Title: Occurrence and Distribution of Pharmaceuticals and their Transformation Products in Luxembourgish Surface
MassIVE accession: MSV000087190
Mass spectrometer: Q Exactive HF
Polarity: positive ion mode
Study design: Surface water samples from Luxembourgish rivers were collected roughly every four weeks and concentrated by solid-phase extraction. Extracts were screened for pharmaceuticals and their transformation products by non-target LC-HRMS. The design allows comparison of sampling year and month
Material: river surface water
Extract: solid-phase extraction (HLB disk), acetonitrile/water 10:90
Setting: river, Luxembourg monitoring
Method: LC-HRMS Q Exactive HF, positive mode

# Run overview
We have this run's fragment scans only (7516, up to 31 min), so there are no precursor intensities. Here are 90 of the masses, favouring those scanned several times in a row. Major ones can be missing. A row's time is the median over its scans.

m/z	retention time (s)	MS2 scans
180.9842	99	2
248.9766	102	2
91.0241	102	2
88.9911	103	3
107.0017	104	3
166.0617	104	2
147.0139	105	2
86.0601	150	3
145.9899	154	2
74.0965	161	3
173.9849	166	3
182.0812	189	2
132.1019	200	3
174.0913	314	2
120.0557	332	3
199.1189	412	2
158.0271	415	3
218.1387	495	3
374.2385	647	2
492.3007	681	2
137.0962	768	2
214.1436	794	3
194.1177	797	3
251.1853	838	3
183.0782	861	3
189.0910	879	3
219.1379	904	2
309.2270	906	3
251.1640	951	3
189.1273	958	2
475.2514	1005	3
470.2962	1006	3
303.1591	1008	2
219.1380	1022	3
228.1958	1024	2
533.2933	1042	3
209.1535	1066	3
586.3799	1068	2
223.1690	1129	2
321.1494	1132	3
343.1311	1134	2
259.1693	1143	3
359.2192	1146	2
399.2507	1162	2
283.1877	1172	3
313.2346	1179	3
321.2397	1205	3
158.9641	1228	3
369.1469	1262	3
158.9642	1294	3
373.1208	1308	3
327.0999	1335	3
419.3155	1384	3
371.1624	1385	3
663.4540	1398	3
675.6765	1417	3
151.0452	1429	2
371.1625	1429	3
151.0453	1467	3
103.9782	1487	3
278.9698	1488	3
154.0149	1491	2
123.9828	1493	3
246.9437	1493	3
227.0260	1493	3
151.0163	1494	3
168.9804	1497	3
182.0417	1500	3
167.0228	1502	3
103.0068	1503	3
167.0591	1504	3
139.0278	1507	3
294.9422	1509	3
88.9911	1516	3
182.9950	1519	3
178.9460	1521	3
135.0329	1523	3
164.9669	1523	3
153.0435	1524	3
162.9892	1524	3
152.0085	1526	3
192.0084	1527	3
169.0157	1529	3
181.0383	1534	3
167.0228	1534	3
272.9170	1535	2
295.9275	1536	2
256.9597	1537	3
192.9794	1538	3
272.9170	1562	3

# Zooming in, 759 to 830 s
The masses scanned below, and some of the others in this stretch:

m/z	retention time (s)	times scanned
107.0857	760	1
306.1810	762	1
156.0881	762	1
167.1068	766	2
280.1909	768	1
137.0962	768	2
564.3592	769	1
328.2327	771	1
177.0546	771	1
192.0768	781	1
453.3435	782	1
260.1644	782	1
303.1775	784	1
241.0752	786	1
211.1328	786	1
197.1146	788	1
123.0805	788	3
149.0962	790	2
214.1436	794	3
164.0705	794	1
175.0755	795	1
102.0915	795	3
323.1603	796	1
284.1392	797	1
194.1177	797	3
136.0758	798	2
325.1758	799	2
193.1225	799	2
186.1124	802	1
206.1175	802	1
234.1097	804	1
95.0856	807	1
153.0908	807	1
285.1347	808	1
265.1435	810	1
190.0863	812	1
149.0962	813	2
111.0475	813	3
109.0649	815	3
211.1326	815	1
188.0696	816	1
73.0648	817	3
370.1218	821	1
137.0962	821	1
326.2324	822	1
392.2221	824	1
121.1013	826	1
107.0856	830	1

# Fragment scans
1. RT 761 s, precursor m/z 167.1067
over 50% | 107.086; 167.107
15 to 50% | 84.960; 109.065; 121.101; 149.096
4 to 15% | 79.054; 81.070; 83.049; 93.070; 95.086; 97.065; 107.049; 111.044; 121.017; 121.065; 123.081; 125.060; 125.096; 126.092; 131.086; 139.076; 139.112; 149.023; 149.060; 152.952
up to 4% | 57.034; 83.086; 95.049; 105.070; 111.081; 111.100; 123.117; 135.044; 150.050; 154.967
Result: Composition C10H15O2+; not identified further. Confidence 1.00.
Fragment ions: 57.034 = C3H5O+ (C7H10O lost) | 79.054 = C6H7+ (C4H8O2 lost) | 81.070 = C6H9+ (C4H6O2 lost) | 83.049 = C5H7O+ (C5H8O lost) | 83.086 = C6H11+ (C4H4O2 lost) | 93.070 = C7H9+ (C3H6O2 lost) | 95.049 = C6H7O+ (C4H8O lost) | 95.086 = C7H11+ (C3H4O2 lost) | 97.065 = C6H9O+ (C4H6O lost) | 105.070 = C8H9+ (C2H6O2 lost) | 107.049 = C7H7O+ (C3H8O lost) | 107.086 = C8H11+ (C2H4O2 lost) | 109.065 = C7H9O+ (C3H6O lost) | 111.044 = C6H7O2+ (C4H8 lost) | 111.081 = C7H11O+ (C3H4O lost) | 121.065 = C8H9O+ (C2H6O lost) | 121.101 = C9H13+ (CH2O2 lost) | 123.081 = C8H11O+ (C2H4O lost) | 123.117 = C9H15+ (CO2 lost) | 125.060 = C7H9O2+ (C3H6 lost) | 125.096 = C8H13O+ (C2H2O lost) | 131.086 = C10H11+ (2 H2O lost) | 139.076 = C8H11O2+ (C2H4 lost) | 139.112 = C9H15O+ (CO lost) | 149.096 = C10H13O+ (H2O lost) | 167.107 = C10H15O2+ (precursor)

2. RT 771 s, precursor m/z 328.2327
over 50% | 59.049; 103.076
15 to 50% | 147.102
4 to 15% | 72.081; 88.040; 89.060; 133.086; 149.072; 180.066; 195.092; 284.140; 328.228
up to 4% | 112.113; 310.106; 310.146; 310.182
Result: Likely formula C14H30O7 ([M+NH4]+, ion C14H34NO7+). Confidence 0.95. Likely class: Organooxygen compounds.
Chance of each structure for C14H30O7 [M+NH4]+: COCCOCCOCCOCCOCCOCCOC, p=0.47 | none of these, p=0.53
Fragment ions: 59.049 = C3H7O+ | 89.060 = C4H9O2+ | 103.076 = C5H11O2+ | 133.086 = C6H13O3+ | 147.102 = C7H15O3+

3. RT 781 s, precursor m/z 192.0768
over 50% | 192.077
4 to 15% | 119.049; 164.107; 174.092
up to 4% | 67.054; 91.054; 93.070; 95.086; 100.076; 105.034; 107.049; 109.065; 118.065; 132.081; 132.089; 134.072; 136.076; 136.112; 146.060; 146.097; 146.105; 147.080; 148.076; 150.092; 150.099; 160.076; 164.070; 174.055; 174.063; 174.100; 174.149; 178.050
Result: Likely formula C9H9N3O2 ([M+H]+, ion C9H10N3O2+).

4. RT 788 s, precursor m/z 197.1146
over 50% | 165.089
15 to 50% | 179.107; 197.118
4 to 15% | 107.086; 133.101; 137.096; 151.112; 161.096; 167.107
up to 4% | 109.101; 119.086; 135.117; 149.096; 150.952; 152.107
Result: Best ion formula, uncertain: C9H18NaO3+. Confidence 0.59.
Fragment ions: 107.086 = C8H11+ | 137.096 = C9H13O+ | 165.089 = C8H14NaO2+ (CH4O lost)

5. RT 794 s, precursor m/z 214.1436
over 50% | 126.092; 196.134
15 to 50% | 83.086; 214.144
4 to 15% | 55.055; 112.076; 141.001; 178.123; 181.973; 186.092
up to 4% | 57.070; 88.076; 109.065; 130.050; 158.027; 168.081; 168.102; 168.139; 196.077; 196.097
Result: Composition C11H20NO3+; not identified further. Confidence 1.00.
Fragment ions: 55.055 = C4H7+ (C7H13NO3 lost) | 83.086 = C6H11+ (C5H9NO3 lost) | 112.076 = C6H10NO+ (C5H10O2 lost) | 126.092 = C7H12NO+ (C4H8O2 lost) | 178.123 = C11H16NO+ (2 H2O lost) | 196.134 = C11H18NO2+ (H2O lost) | 214.144 = C11H20NO3+ (precursor)

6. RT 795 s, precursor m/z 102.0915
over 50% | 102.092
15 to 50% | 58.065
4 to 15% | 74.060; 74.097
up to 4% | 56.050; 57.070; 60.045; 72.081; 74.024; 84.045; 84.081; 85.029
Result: Composition C5H12NO+; not identified further. Confidence 1.00.
Fragment ions: 56.050 = C3H6N+ (C2H6O lost) | 57.070 = C4H9+ (CH3NO lost) | 58.065 = C3H8N+ (C2H4O lost) | 72.081 = C4H10N+ (CH2O lost) | 74.060 = C3H8NO+ (C2H4 lost) | 74.097 = C4H12N+ (CO lost) | 84.081 = C5H10N+ (H2O lost) | 102.092 = C5H12NO+ (precursor)

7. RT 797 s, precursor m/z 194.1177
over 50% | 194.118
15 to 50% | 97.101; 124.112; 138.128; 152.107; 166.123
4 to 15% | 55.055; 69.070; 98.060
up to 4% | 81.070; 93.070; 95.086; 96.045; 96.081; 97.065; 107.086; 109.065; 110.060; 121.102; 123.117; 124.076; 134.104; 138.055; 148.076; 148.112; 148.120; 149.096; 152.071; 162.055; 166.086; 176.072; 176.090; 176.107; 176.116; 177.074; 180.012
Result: Composition C11H16NO2+; not identified further. Confidence 0.92.
Fragment ions: 55.055 = C4H7+ (C7H9NO2 lost) | 69.070 = C5H9+ (C6H7NO2 lost) | 97.101 = C7H13+ (C4H3NO2 lost) | 98.060 = C5H8NO+ (C6H8O lost) | 107.086 = C8H11+ (C3H5NO2 lost) | 109.065 = C7H9O+ (C4H7NO lost) | 110.060 = C6H8NO+ (C5H8O lost) | 121.102 = C9H13+ (C2H3NO2 lost) | 124.076 = C7H10NO+ (C4H6O lost) | 124.112 = C8H14N+ (C3H2O2 lost) | 138.128 = C9H16N+ (C2O2 lost) | 148.112 = C10H14N+ (CH2O2 lost) | 152.107 = C9H14NO+ (C2H2O lost) | 166.123 = C10H16NO+ (CO lost) | 176.107 = C11H14NO+ (H2O lost) | 194.118 = C11H16NO2+ (precursor)

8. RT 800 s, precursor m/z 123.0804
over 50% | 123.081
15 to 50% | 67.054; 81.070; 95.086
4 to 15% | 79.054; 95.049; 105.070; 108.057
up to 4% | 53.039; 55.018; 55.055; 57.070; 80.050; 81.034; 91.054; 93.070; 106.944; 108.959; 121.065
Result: Composition C8H11O+; not identified further. Confidence 1.00.
Fragment ions: 55.055 = C4H7+ (C4H4O lost) | 57.070 = C4H9+ (C4H2O lost) | 67.054 = C5H7+ (C3H4O lost) | 79.054 = C6H7+ (C2H4O lost) | 81.034 = C5H5O+ (C3H6 lost) | 81.070 = C6H9+ (C2H2O lost) | 93.070 = C7H9+ (CH2O lost) | 95.049 = C6H7O+ (C2H4 lost) | 95.086 = C7H11+ (CO lost) | 105.070 = C8H9+ (H2O lost) | 108.057 = C7H8O+• | 123.081 = C8H11O+ (precursor)

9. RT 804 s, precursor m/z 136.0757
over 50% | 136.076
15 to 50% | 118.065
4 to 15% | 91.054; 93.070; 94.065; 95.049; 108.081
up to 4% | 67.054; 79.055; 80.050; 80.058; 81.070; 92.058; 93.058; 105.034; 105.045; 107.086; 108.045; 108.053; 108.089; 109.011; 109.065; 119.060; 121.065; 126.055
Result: Composition C8H10NO+; not identified further. Confidence 1.00.
Fragment ions: 80.050 = C5H6N+ (C3H4O lost) | 91.054 = C7H7+ (CH3NO lost) | 93.058 = C6H7N+• | 93.070 = C7H9+ (HNCO lost) | 94.065 = C6H8N+ (C2H2O lost) | 95.049 = C6H7O+ (C2H3N lost) | 105.034 = C7H5O+ (CH5N lost) | 108.045 = C6H6NO+ (C2H4 lost) | 108.081 = C7H10N+ (CO lost) | 109.065 = C7H9O+ (HCN lost) | 118.065 = C8H8N+ (H2O lost) | 136.076 = C8H10NO+ (precursor)

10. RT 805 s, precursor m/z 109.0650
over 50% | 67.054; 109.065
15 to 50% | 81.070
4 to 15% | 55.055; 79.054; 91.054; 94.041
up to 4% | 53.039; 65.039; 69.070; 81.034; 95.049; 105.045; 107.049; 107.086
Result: Composition C7H9O+; not identified further. Confidence 1.00.
Fragment ions: 53.039 = C4H5+ (C3H4O lost) | 55.055 = C4H7+ (C3H2O lost) | 67.054 = C5H7+ (C2H2O lost) | 79.054 = C6H7+ (CH2O lost) | 81.070 = C6H9+ (CO lost) | 91.054 = C7H7+ (H2O lost) | 94.041 = C6H6O+• | 95.049 = C6H7O+ (CH2 lost) | 109.065 = C7H9O+ (precursor)

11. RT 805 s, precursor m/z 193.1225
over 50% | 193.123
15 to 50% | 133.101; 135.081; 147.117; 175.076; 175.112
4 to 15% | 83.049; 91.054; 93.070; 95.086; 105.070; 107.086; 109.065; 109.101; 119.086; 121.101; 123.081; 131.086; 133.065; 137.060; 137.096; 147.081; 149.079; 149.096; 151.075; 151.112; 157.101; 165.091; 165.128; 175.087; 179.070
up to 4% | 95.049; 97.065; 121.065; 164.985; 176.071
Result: Composition C12H17O2+; not identified further. Confidence 1.00.
Fragment ions: 83.049 = C5H7O+ (C7H10O lost) | 91.054 = C7H7+ (C5H10O2 lost) | 93.070 = C7H9+ (C5H8O2 lost) | 95.049 = C6H7O+ (C6H10O lost) | 95.086 = C7H11+ (C5H6O2 lost) | 97.065 = C6H9O+ (C6H8O lost) | 105.070 = C8H9+ (C4H8O2 lost) | 107.086 = C8H11+ (C4H6O2 lost) | 109.065 = C7H9O+ (C5H8O lost) | 109.101 = C8H13+ (C4H4O2 lost) | 119.086 = C9H11+ (C3H6O2 lost) | 121.065 = C8H9O+ (C4H8O lost) | 121.101 = C9H13+ (C3H4O2 lost) | 123.081 = C8H11O+ (C4H6O lost) | 131.086 = C10H11+ (C2H6O2 lost) | 133.065 = C9H9O+ (C3H8O lost) | 133.101 = C10H13+ (C2H4O2 lost) | 135.081 = C9H11O+ (C3H6O lost) | 137.060 = C8H9O2+ (C4H8 lost) | 137.096 = C9H13O+ (C3H4O lost) | 147.081 = C10H11O+ (C2H6O lost) | 147.117 = C11H15+ (CH2O2 lost) | 149.096 = C10H13O+ (C2H4O lost) | 151.075 = C9H11O2+ (C3H6 lost) | 151.112 = C10H15O+ (C2H2O lost) | 157.101 = C12H13+ (2 H2O lost) | 165.091 = C10H13O2+ (C2H4 lost) | 165.128 = C11H17O+ (CO lost) | 175.112 = C12H15O+ (H2O lost) | 193.123 = C12H17O2+ (precursor)

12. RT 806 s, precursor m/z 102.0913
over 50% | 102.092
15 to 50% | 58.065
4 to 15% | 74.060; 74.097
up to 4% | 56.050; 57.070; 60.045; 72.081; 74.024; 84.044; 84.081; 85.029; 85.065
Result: Composition C5H12NO+; not identified further. Confidence 1.00.
Fragment ions: 56.050 = C3H6N+ (C2H6O lost) | 57.070 = C4H9+ (CH3NO lost) | 58.065 = C3H8N+ (C2H4O lost) | 72.081 = C4H10N+ (CH2O lost) | 74.060 = C3H8NO+ (C2H4 lost) | 74.097 = C4H12N+ (CO lost) | 84.081 = C5H10N+ (H2O lost) | 102.092 = C5H12NO+ (precursor)

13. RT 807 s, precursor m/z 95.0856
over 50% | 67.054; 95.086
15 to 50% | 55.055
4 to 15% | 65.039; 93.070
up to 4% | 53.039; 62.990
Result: Composition C7H11+; not identified further. Confidence 1.00.
Fragment ions: 55.055 = C4H7+ (C3H4 lost) | 65.039 = C5H5+ (C2H6 lost) | 67.054 = C5H7+ (C2H4 lost) | 95.086 = C7H11+ (precursor)

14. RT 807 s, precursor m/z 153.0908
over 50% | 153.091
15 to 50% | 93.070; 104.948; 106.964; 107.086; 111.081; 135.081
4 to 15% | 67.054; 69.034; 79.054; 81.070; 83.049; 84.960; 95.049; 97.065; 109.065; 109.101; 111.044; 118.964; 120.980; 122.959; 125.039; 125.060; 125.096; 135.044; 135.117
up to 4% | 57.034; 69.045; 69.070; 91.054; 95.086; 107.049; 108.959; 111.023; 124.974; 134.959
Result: Composition C9H13O2+; not identified further. Confidence 0.96.
Fragment ions: 57.034 = C3H5O+ (C6H8O lost) | 67.054 = C5H7+ (C4H6O2 lost) | 69.034 = C4H5O+ (C5H8O lost) | 69.070 = C5H9+ (C4H4O2 lost) | 79.054 = C6H7+ (C3H6O2 lost) | 81.070 = C6H9+ (C3H4O2 lost) | 83.049 = C5H7O+ (C4H6O lost) | 91.054 = C7H7+ (C2H6O2 lost) | 93.070 = C7H9+ (C2H4O2 lost) | 95.049 = C6H7O+ (C3H6O lost) | 95.086 = C7H11+ (C2H2O2 lost) | 97.065 = C6H9O+ (C3H4O lost) | 107.049 = C7H7O+ (C2H6O lost) | 107.086 = C8H11+ (CH2O2 lost) | 109.065 = C7H9O+ (C2H4O lost) | 109.101 = C8H13+ (CO2 lost) | 111.044 = C6H7O2+ (C3H6 lost) | 111.081 = C7H11O+ (C2H2O lost) | 125.060 = C7H9O2+ (C2H4 lost) | 125.096 = C8H13O+ (CO lost) | 135.081 = C9H11O+ (H2O lost) | 153.091 = C9H13O2+ (precursor)

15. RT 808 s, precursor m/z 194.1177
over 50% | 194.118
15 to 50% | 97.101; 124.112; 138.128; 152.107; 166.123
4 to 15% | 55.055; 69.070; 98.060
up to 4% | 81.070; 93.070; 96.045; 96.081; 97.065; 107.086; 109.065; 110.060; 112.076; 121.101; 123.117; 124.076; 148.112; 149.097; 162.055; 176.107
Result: Composition C11H16NO2+; not identified further. Confidence 0.92.
Fragment ions: 55.055 = C4H7+ (C7H9NO2 lost) | 69.070 = C5H9+ (C6H7NO2 lost) | 97.101 = C7H13+ (C4H3NO2 lost) | 98.060 = C5H8NO+ (C6H8O lost) | 107.086 = C8H11+ (C3H5NO2 lost) | 109.065 = C7H9O+ (C4H7NO lost) | 110.060 = C6H8NO+ (C5H8O lost) | 121.101 = C9H13+ (C2H3NO2 lost) | 124.076 = C7H10NO+ (C4H6O lost) | 124.112 = C8H14N+ (C3H2O2 lost) | 138.128 = C9H16N+ (C2O2 lost) | 148.112 = C10H14N+ (CH2O2 lost) | 152.107 = C9H14NO+ (C2H2O lost) | 166.123 = C10H16NO+ (CO lost) | 194.118 = C11H16NO2+ (precursor)

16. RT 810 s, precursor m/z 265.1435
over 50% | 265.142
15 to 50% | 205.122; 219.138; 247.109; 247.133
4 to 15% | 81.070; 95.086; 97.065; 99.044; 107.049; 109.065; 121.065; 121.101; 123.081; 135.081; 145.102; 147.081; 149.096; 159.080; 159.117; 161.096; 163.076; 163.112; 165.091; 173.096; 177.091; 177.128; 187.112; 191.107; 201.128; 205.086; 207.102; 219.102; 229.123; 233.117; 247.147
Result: Composition C15H21O4+; not identified further. Confidence 1.00.
Fragment ions: 81.070 = C6H9+ (C9H12O4 lost) | 95.086 = C7H11+ (C8H10O4 lost) | 97.065 = C6H9O+ (C9H12O3 lost) | 99.044 = C5H7O2+ (C10H14O2 lost) | 107.049 = C7H7O+ (C8H14O3 lost) | 109.065 = C7H9O+ (C8H12O3 lost) | 121.065 = C8H9O+ (C7H12O3 lost) | 121.101 = C9H13+ (C6H8O4 lost) | 123.081 = C8H11O+ (C7H10O3 lost) | 135.081 = C9H11O+ (C6H10O3 lost) | 145.102 = C11H13+ (C4H8O4 lost) | 147.081 = C10H11O+ (C5H10O3 lost) | 149.096 = C10H13O+ (C5H8O3 lost) | 159.080 = C11H11O+ (C4H10O3 lost) | 159.117 = C12H15+ (C3H6O4 lost) | 161.096 = C11H13O+ (C4H8O3 lost) | 163.076 = C10H11O2+ (C5H10O2 lost) | 163.112 = C11H15O+ (C4H6O3 lost) | 165.091 = C10H13O2+ (C5H8O2 lost) | 173.096 = C12H13O+ (C3H8O3 lost) | 177.091 = C11H13O2+ (C4H8O2 lost) | 177.128 = C12H17O+ (C3H4O3 lost) | 187.112 = C13H15O+ (C2H6O3 lost) | 191.107 = C12H15O2+ (C3H6O2 lost) | 201.128 = C14H17O+ (CH2O2 + H2O lost) | 205.086 = C12H13O3+ (C3H8O lost) | 205.122 = C13H17O2+ (C2H4O2 lost) | 207.102 = C12H15O3+ (C3H6O lost) | 219.102 = C13H15O3+ (C2H6O lost) | 219.138 = C14H19O2+ (CH2O2 lost) | 229.123 = C15H17O2+ (2 H2O lost) | 233.117 = C14H17O3+ (CH4O lost) | 247.133 = C15H19O3+ (H2O lost) | 265.142 = C15H21O4+ (precursor)

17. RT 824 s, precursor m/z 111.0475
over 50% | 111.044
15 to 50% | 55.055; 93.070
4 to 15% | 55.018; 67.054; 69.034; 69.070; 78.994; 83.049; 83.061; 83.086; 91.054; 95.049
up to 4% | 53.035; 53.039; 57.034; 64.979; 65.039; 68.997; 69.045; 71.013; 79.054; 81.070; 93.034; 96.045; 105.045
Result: Formula: undetermined. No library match.

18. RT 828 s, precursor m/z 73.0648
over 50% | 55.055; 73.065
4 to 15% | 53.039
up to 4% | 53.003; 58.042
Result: Likely formula C4H8O ([M+H]+, ion C4H9O+). Confidence 0.95.
Chance of each structure for C4H8O [M+H]+: Butanone, CCC(C)=O, p=0.47 | 2-methylpropanal, CC(C)C=O, p=0.11 | none of these, p=0.42
Fragment ions: 55.055 = C4H7+ (H2O lost) | 73.065 = C4H9O+ (precursor)

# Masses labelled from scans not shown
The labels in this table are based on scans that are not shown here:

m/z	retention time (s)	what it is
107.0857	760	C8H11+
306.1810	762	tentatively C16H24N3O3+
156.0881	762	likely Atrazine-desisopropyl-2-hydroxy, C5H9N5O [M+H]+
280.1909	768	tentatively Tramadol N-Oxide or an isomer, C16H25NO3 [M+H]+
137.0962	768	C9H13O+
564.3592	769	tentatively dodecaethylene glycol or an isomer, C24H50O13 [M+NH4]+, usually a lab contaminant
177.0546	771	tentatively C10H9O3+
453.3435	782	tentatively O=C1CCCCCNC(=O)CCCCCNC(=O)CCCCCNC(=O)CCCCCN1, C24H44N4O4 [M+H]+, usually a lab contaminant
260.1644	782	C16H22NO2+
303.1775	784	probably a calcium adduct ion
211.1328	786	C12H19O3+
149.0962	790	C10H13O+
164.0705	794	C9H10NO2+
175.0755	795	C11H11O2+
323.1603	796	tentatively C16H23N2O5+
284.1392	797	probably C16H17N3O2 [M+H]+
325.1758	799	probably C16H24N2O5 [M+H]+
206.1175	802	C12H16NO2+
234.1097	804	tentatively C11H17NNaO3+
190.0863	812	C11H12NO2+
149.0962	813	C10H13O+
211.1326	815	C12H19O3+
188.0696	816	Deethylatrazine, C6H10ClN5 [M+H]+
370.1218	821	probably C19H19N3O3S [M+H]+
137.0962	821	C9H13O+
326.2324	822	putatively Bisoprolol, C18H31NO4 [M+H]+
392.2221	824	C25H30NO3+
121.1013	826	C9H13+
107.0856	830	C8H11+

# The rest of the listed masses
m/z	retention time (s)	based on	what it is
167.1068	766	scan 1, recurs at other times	C10H15O2+ (perhaps background, or a peak's tail)
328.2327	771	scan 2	probably C14H30O7 [M+NH4]+
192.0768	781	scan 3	probably C9H9N3O2 [M+H]+
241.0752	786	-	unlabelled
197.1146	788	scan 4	tentatively C9H18NaO3+
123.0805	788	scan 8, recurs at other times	C8H11O+ (perhaps background, or a peak's tail)
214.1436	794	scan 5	C11H20NO3+
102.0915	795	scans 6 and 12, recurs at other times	C5H12NO+ (perhaps background, or a peak's tail)
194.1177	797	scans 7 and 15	C11H16NO2+
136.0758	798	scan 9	C8H10NO+
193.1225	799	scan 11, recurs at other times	C12H17O2+ (perhaps background, or a peak's tail)
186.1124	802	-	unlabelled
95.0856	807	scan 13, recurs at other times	C7H11+ (perhaps background, or a peak's tail)
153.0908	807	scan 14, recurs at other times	C9H13O2+ (perhaps background, or a peak's tail)
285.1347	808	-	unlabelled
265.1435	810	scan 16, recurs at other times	C15H21O4+ (perhaps background, or a peak's tail)
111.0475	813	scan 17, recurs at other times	unlabelled (perhaps background, or a peak's tail)
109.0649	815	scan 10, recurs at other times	C7H9O+ (perhaps background, or a peak's tail)
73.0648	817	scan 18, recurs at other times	probably C4H8O [M+H]+ (perhaps background, or a peak's tail)